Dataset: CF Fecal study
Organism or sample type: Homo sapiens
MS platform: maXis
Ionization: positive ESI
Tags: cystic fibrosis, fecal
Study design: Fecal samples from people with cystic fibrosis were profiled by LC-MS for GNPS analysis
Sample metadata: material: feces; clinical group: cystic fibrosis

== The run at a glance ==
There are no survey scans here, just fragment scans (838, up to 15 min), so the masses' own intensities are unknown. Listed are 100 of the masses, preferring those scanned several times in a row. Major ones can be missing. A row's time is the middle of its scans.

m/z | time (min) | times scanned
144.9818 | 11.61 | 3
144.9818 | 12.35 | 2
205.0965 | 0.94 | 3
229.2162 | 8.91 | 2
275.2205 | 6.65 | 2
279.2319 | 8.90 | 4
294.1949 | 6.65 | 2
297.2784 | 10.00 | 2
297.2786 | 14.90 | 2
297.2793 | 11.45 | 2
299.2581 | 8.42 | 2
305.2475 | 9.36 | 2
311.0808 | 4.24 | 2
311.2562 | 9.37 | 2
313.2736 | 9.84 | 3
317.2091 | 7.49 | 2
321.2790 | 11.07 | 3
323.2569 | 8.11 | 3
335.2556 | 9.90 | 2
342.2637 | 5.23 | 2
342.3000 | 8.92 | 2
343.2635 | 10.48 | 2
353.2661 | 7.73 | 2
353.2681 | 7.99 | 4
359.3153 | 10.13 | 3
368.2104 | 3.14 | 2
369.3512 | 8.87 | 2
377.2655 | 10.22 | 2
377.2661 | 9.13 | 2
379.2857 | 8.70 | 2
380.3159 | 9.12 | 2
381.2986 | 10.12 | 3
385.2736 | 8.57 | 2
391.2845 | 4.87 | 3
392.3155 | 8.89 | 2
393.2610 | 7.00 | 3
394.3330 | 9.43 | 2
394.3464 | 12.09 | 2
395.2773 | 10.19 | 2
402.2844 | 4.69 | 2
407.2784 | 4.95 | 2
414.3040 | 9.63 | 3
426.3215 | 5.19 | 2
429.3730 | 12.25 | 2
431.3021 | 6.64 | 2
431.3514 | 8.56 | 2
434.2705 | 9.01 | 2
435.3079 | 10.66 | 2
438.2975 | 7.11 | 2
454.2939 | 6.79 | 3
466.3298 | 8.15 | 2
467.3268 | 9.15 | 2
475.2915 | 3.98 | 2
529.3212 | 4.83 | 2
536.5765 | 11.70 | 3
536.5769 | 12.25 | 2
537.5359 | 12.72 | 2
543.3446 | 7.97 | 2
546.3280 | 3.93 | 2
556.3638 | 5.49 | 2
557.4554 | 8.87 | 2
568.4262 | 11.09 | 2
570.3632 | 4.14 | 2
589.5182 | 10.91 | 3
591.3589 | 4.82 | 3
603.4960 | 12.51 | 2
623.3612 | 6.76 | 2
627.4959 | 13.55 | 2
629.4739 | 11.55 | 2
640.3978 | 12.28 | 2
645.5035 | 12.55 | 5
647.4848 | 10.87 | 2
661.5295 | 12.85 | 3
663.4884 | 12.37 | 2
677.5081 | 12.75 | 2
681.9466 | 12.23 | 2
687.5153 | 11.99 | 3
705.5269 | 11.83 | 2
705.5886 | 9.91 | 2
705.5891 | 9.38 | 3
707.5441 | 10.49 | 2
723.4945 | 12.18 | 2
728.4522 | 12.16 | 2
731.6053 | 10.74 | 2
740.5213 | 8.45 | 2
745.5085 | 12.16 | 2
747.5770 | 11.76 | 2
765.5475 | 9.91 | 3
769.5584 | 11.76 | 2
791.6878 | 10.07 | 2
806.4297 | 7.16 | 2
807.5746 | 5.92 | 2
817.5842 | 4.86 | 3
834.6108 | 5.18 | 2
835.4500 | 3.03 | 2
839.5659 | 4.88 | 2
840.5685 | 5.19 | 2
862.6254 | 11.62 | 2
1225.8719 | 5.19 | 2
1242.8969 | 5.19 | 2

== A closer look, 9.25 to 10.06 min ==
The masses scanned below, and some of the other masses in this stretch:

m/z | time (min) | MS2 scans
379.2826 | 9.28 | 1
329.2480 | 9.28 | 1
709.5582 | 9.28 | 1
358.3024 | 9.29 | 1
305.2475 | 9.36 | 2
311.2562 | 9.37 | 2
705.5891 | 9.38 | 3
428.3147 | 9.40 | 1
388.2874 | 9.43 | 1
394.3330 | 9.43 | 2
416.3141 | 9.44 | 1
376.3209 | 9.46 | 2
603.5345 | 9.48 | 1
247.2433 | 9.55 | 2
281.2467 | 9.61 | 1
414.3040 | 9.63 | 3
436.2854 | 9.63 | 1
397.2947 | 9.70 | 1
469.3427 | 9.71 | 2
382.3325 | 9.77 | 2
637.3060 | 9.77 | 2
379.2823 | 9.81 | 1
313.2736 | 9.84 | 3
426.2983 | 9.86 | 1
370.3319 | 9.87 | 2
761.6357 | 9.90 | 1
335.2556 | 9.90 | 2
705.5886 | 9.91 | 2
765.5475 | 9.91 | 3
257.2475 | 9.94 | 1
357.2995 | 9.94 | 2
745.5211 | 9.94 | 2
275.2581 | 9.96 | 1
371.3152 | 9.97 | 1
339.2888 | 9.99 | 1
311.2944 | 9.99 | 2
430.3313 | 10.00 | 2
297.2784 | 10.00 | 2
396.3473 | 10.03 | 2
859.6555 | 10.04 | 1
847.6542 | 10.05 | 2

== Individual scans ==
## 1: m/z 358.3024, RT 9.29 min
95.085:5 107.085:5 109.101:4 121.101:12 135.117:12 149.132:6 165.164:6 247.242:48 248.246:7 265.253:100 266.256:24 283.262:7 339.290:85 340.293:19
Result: A weak lead: MG 18:1, C21H40O4, [M+H]+. What was isolated is the M+1 isotope of that ion. Estimated probability 0.65.

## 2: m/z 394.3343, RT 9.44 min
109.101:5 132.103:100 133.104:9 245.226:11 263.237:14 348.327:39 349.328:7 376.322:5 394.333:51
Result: Ion formula C24H44NO3+; adduct and structure open.

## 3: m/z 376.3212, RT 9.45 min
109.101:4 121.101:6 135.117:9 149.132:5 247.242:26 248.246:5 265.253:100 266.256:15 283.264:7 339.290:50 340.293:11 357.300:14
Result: Tentative composition C24H42NO2+. Estimated probability 0.65.
Peak assignments: 109.101 C8H13+; 121.101 C9H13+; 135.117 C10H15+; 149.132 C11H17+; 247.242 C18H31+ (loss of C6H11NO2); 265.253 C18H33O+ (loss of C6H9NO); 339.290 C24H37N+•; 357.300 C24H39NO+•

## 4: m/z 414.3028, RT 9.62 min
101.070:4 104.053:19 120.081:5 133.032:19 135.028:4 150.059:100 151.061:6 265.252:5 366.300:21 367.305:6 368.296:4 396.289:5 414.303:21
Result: A weak lead: FA 18:1 amide of methionine, C23H43NO3S, [M+H]+. Estimated probability 0.57.
Peak assignments: 104.053 C4H10NS+; 120.081 C8H10N+; 133.032 C5H9O2S+; 150.059 C5H12NO2S+; 265.252 C18H33O+ (loss of C5H11NO2S); 366.300 C22H40NO3+ (loss of CH4S); 368.296 C22H42NOS+ (loss of CH2O2); 414.303 precursor

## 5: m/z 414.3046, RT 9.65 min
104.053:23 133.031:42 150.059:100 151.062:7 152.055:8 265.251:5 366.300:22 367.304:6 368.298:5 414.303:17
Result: A weak lead: FA 18:1 amide of methionine, C23H43NO3S, [M+H]+. Estimated probability 0.57.
Peak assignments: 104.053 C4H10NS+; 133.031 C5H9O2S+; 150.059 C5H12NO2S+; 265.251 C18H33O+ (loss of C5H11NO2S); 366.300 C22H40NO3+ (loss of CH4S); 368.298 C22H42NOS+ (loss of CH2O2); 414.303 precursor

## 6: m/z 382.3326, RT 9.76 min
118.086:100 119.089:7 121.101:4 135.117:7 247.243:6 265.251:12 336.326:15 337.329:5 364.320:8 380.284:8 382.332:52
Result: A weak lead: FA 18:1 amide of norvaline, C23H43NO3, [M+H]+. Estimated probability 0.60.
Peak assignments: 118.086 C5H12NO2+; 121.101 C9H13+; 135.117 C10H15+; 247.243 C18H31+ (loss of C5H13NO3); 265.251 C18H33O+ (loss of C5H11NO2); 336.326 C22H42NO+ (loss of CH2O2); 364.320 C23H42NO2+ (loss of H2O); 382.332 precursor

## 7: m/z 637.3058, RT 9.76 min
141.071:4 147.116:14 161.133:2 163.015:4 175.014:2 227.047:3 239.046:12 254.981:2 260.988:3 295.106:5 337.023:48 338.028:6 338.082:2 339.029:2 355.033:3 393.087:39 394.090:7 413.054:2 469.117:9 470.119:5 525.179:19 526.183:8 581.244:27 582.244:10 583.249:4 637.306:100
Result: Tentative composition C33H51O8P2+. Estimated probability 0.58.
Peak assignments: 147.116 C11H15+; 161.133 C12H17+; 163.015 C5H8O4P+; 227.047 C10H12O4P+; 239.046 C11H12O4P+; 254.981 C6H9O7P2+; 295.106 C8H25O7P2+; 393.087 C15H23O8P2+; 413.054 C17H19O8P2+; 469.117 C21H27O8P2+ (loss of C12H24); 525.179 C25H35O8P2+ (loss of C8H16); 581.244 C29H43O8P2+ (loss of C4H8); 637.306 precursor
Ranked candidates for C33H50O8P2 [M+H]+: CC(C)(C)c1ccc(OP2(=O)OCC3(CO2)COP(=O)(Oc2ccc(C(C)(C)C)cc2C(C)(C)C)OC3)c(C(C)(C)C)c1, p=47%; other, p=53%

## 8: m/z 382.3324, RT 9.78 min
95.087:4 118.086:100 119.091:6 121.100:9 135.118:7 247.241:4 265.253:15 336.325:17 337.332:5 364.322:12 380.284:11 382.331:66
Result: A weak lead: FA 18:1 amide of norvaline, C23H43NO3, [M+H]+. Estimated probability 0.61.
Peak assignments: 118.086 C5H12NO2+; 247.241 C18H31+ (loss of C5H13NO3); 265.253 C18H33O+ (loss of C5H11NO2); 336.325 C22H42NO+ (loss of CH2O2); 364.322 C23H42NO2+ (loss of H2O); 382.331 precursor

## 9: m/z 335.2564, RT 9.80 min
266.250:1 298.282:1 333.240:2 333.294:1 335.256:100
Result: Ion formula C19H36NaO3+; adduct and structure open. This ion alone may not settle the call.

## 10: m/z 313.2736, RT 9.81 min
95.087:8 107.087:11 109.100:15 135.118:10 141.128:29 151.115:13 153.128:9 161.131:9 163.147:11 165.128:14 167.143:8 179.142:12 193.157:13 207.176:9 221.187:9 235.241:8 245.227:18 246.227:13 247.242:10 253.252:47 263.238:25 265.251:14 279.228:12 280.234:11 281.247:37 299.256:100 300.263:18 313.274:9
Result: Ion C19H37O3+, likely [M+H]+ of C19H36O3; structure open. Estimated probability 0.90.
Peak assignments: 109.100 C8H13+; 141.128 C9H17O+ (loss of C10H20O2); 153.128 C10H17O+ (loss of C9H20O2); 161.131 C12H17+; 163.147 C12H19+; 165.128 C11H17O+; 167.143 C11H19O+ (loss of C8H18O2); 235.241 C17H31+ (loss of C2H6O3); 245.227 C18H29+; 247.242 C18H31+; 253.252 C17H33O+ (loss of C2H4O2); 263.238 C18H31O+; 265.251 C18H33O+ (loss of CH4O2); 281.247 C18H33O2+ (loss of CH4O); 299.256 C18H35O3+ (loss of CH2); 313.274 precursor
Ranked candidates for C19H36O3 [M+H]+: Methyl 10-oxooctadecanoate, CCCCCCCCC(=O)CCCCCCCCC(=O)OC, p=44%; other, p=56%

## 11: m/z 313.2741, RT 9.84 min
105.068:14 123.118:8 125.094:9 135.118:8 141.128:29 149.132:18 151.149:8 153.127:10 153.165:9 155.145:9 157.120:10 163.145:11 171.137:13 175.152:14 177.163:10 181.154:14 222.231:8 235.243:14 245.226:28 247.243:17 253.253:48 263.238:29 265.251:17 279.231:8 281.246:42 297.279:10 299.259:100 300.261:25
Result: Ion C19H37O3+, likely [M+H]+ of C19H36O3; structure open. Estimated probability 0.88.
Peak assignments: 141.128 C9H17O+ (loss of C10H20O2); 149.132 C11H17+; 151.149 C11H19+ (loss of C8H18O3); 153.127 C10H17O+ (loss of C9H20O2); 171.137 C10H19O2+ (loss of C9H18O); 245.226 C18H29+; 247.243 C18H31+; 253.253 C17H33O+ (loss of C2H4O2); 263.238 C18H31O+; 265.251 C18H33O+ (loss of CH4O2); 279.231 C18H31O2+; 281.246 C18H33O2+ (loss of CH4O); 299.259 C18H35O3+ (loss of CH2)

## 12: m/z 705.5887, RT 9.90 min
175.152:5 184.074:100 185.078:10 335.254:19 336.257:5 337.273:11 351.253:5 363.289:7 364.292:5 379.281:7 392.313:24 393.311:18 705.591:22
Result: sphingomyelin; SM 34:0;O2; C39H81N2O6P; [M+H]+.
Peak assignments: 184.074 C5H15NO4P+; 337.273 C21H37O3+; 363.289 C23H39O3+; 393.311 C21H46O4P+; 705.591 precursor

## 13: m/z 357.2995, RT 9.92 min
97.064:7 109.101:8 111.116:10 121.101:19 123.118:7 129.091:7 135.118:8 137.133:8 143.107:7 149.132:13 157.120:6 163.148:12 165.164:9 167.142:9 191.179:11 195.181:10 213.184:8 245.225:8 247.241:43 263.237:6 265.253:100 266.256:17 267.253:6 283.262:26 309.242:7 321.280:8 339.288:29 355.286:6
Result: Tentative: MG 18:1 (C21H40O4, [M+H]+).
Peak assignments: 97.064 C6H9O+; 109.101 C8H13+; 111.116 C8H15+; 121.101 C9H13+; 129.091 C7H13O2+; 137.133 C10H17+; 143.107 C8H15O2+; 149.132 C11H17+; 163.148 C12H19+; 165.164 C12H21+ (loss of C9H20O4); 191.179 C14H23+; 213.184 C13H25O2+ (loss of C8H16O2); 247.241 C18H31+; 265.253 C18H33O+ (loss of C3H8O3); 283.262 C18H35O2+ (loss of C3H6O2); 339.288 C21H39O3+ (loss of H2O)

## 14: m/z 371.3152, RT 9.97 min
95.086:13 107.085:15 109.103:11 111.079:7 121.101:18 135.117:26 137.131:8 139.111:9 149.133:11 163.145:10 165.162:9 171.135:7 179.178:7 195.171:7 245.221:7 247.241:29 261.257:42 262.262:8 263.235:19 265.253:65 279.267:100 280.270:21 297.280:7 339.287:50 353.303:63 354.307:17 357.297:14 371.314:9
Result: Ion C22H43O4+, likely [M+H]+ of C22H42O4; structure open. Estimated probability 0.95.
Peak assignments: 95.086 C7H11+; 107.085 C8H11+; 121.101 C9H13+; 135.117 C10H15+; 139.111 C9H15O+; 149.133 C11H17+; 261.257 C19H33+; 265.253 C18H33O+ (loss of C4H10O3); 279.267 C19H35O+ (loss of C3H8O3); 339.287 C21H39O3+ (loss of CH4O); 353.303 C22H41O3+ (loss of H2O); 357.297 C21H41O4+ (loss of CH2); 371.314 precursor

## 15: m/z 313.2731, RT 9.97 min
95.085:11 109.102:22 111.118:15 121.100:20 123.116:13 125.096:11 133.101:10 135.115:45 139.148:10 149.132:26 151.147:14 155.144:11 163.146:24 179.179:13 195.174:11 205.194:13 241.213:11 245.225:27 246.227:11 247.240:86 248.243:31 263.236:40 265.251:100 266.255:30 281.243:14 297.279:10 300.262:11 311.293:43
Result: Ion C19H37O3+, likely [M+H]+ of C19H36O3; structure open. Estimated probability 0.89.
Peak assignments: 95.085 C7H11+; 121.100 C9H13+; 123.116 C9H15+ (loss of C10H22O3); 125.096 C8H13O+ (loss of C11H24O2); 133.101 C10H13+; 139.148 C10H19+ (loss of C9H18O3); 149.132 C11H17+; 151.147 C11H19+ (loss of C8H18O3); 155.144 C10H19O+ (loss of C9H18O2); 179.179 C13H23+ (loss of C6H14O3); 195.174 C13H23O+ (loss of C6H14O2); 245.225 C18H29+; 247.240 C18H31+; 263.236 C18H31O+; 265.251 C18H33O+ (loss of CH4O2)

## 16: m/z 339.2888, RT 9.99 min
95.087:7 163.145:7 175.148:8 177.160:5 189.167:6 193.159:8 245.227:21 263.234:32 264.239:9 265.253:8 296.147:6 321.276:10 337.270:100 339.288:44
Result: Comes out with scan 13, and the two masses fit one molecule, C21H40O4, as [M+H]+ there and [M+H-H2O]+ here. That would make the ion C21H39O3+.

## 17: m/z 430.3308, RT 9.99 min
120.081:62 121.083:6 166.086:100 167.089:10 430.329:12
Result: Ion formula C27H44NO3+; adduct and structure open. Estimated probability 1.00.
Peak assignments: 120.081 C8H10N+; 166.086 C9H12NO2+; 430.329 precursor

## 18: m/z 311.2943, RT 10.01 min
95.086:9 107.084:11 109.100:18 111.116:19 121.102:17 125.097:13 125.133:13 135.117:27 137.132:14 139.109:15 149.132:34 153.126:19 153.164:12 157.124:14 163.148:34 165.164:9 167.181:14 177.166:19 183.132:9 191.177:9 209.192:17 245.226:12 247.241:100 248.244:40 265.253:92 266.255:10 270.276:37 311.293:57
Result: Ion C20H39O2+, likely [M+H]+ of C20H38O2; structure open. Estimated probability 0.86.
Peak assignments: 95.086 C7H11+; 107.084 C8H11+; 109.100 C8H13+; 111.116 C8H15+; 121.102 C9H13+; 125.133 C9H17+ (loss of C11H22O2); 135.117 C10H15+; 137.132 C10H17+ (loss of C10H22O2); 149.132 C11H17+; 153.126 C10H17O+ (loss of C10H22O); 153.164 C11H21+ (loss of C9H18O2); 163.148 C12H19+; 165.164 C12H21+ (loss of C8H18O2); 245.226 C18H29+; 247.241 C18H31+; 265.253 C18H33O+ (loss of C2H6O); 311.293 precursor

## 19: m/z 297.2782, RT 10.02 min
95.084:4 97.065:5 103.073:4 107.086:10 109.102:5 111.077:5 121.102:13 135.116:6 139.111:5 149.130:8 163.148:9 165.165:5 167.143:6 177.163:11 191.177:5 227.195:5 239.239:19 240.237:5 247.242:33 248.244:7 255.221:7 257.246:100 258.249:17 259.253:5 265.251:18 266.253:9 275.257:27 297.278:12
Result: A weak lead: FA 18:1 methyl ester, C19H36O2, [M+H]+. Estimated probability 0.64.
Peak assignments: 97.065 C6H9O+; 107.086 C8H11+; 109.102 C8H13+ (loss of C11H24O2); 135.116 C10H15+; 139.111 C9H15O+ (loss of C10H22O); 163.148 C12H19+; 167.143 C11H19O+ (loss of C8H18O); 247.242 C18H31+; 257.246 C16H33O2+ (loss of C3H4); 265.251 C18H33O+ (loss of CH4O); 297.278 precursor

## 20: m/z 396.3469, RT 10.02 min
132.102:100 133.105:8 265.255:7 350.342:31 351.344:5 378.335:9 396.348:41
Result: A weak lead: FA 18:1 amide of leucine, C24H45NO3, [M+H]+. Estimated probability 0.65.
Peak assignments: 132.102 C6H14NO2+; 350.342 C23H44NO+ (loss of CH2O2); 378.335 C24H44NO2+ (loss of H2O); 396.348 precursor

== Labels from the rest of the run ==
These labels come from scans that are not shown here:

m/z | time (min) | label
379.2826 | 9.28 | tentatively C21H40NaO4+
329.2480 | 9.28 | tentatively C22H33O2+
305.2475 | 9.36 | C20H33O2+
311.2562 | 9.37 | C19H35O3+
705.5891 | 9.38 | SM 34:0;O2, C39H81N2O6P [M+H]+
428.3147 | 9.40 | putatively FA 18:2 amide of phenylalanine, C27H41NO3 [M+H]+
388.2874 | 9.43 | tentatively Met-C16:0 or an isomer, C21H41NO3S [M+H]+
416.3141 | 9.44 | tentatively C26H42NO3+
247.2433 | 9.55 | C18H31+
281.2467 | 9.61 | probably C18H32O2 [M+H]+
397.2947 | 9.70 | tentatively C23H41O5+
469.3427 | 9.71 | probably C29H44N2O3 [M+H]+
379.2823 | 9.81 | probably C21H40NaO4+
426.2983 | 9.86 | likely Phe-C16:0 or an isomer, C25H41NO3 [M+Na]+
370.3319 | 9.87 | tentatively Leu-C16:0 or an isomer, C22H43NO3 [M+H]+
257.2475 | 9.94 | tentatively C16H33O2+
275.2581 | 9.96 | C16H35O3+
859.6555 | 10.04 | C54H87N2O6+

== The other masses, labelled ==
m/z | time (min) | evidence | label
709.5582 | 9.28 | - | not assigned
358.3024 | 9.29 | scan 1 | perhaps an isotope peak of C21H41O4+
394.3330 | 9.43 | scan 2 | probably C24H44NO3+
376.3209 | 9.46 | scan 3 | tentatively C24H42NO2+
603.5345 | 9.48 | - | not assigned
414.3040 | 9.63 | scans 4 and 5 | tentatively FA 18:1 amide of methionine, C23H43NO3S [M+H]+
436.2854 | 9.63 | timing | probably [M+Na]+ of the molecule that gives 414.3040 (tentatively FA 18:1 amide of methionine)
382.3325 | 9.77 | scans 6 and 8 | tentatively FA 18:1 amide of norvaline, C23H43NO3 [M+H]+
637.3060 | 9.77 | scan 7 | tentatively C33H51O8P2+
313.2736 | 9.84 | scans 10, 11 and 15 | probably C19H36O3 [M+H]+
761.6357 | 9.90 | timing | probably [2M+Na]+ of the molecule that gives 370.3319 (tentatively Leu-C16:0 or an isomer)
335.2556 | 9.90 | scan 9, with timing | probably [M+Na]+ of the molecule that gives 313.2736 (C19H36O3)
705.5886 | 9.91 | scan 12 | SM 34:0;O2, C39H81N2O6P [M+H]+
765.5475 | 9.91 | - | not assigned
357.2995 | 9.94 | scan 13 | tentatively MG 18:1 or an isomer, C21H40O4 [M+H]+
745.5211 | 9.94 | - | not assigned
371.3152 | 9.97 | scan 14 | probably C22H42O4 [M+H]+
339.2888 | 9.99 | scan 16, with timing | probably [M+H-H2O]+ of the molecule that gives 357.2995 (tentatively MG 18:1 or an isomer)
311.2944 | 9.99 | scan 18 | probably C20H38O2 [M+H]+
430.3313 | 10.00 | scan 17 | C27H44NO3+
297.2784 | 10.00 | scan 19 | tentatively FA 18:1 methyl ester, C19H36O2 [M+H]+
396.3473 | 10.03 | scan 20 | tentatively FA 18:1 amide of leucine, C24H45NO3 [M+H]+
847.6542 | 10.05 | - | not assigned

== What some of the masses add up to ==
- At 9.63 min, 2 masses probably come from one molecule, tentatively FA 18:1 amide of methionine (C23H43NO3S): 414.3040 [M+H]+ and 436.2854 [M+Na]+.
- At 9.84 min, 2 masses probably come from one molecule, C19H36O3: 313.2736 [M+H]+ and 335.2556 [M+Na]+.
- At 9.87 min, 2 masses probably come from one molecule, tentatively Leu-C16:0 or an isomer (C22H43NO3): 370.3319 [M+H]+ and 761.6357 [2M+Na]+.
- At 9.94 min, 2 masses probably come from one molecule, tentatively MG 18:1 or an isomer (C21H40O4): 357.2995 [M+H]+ and 339.2888 [M+H-H2O]+.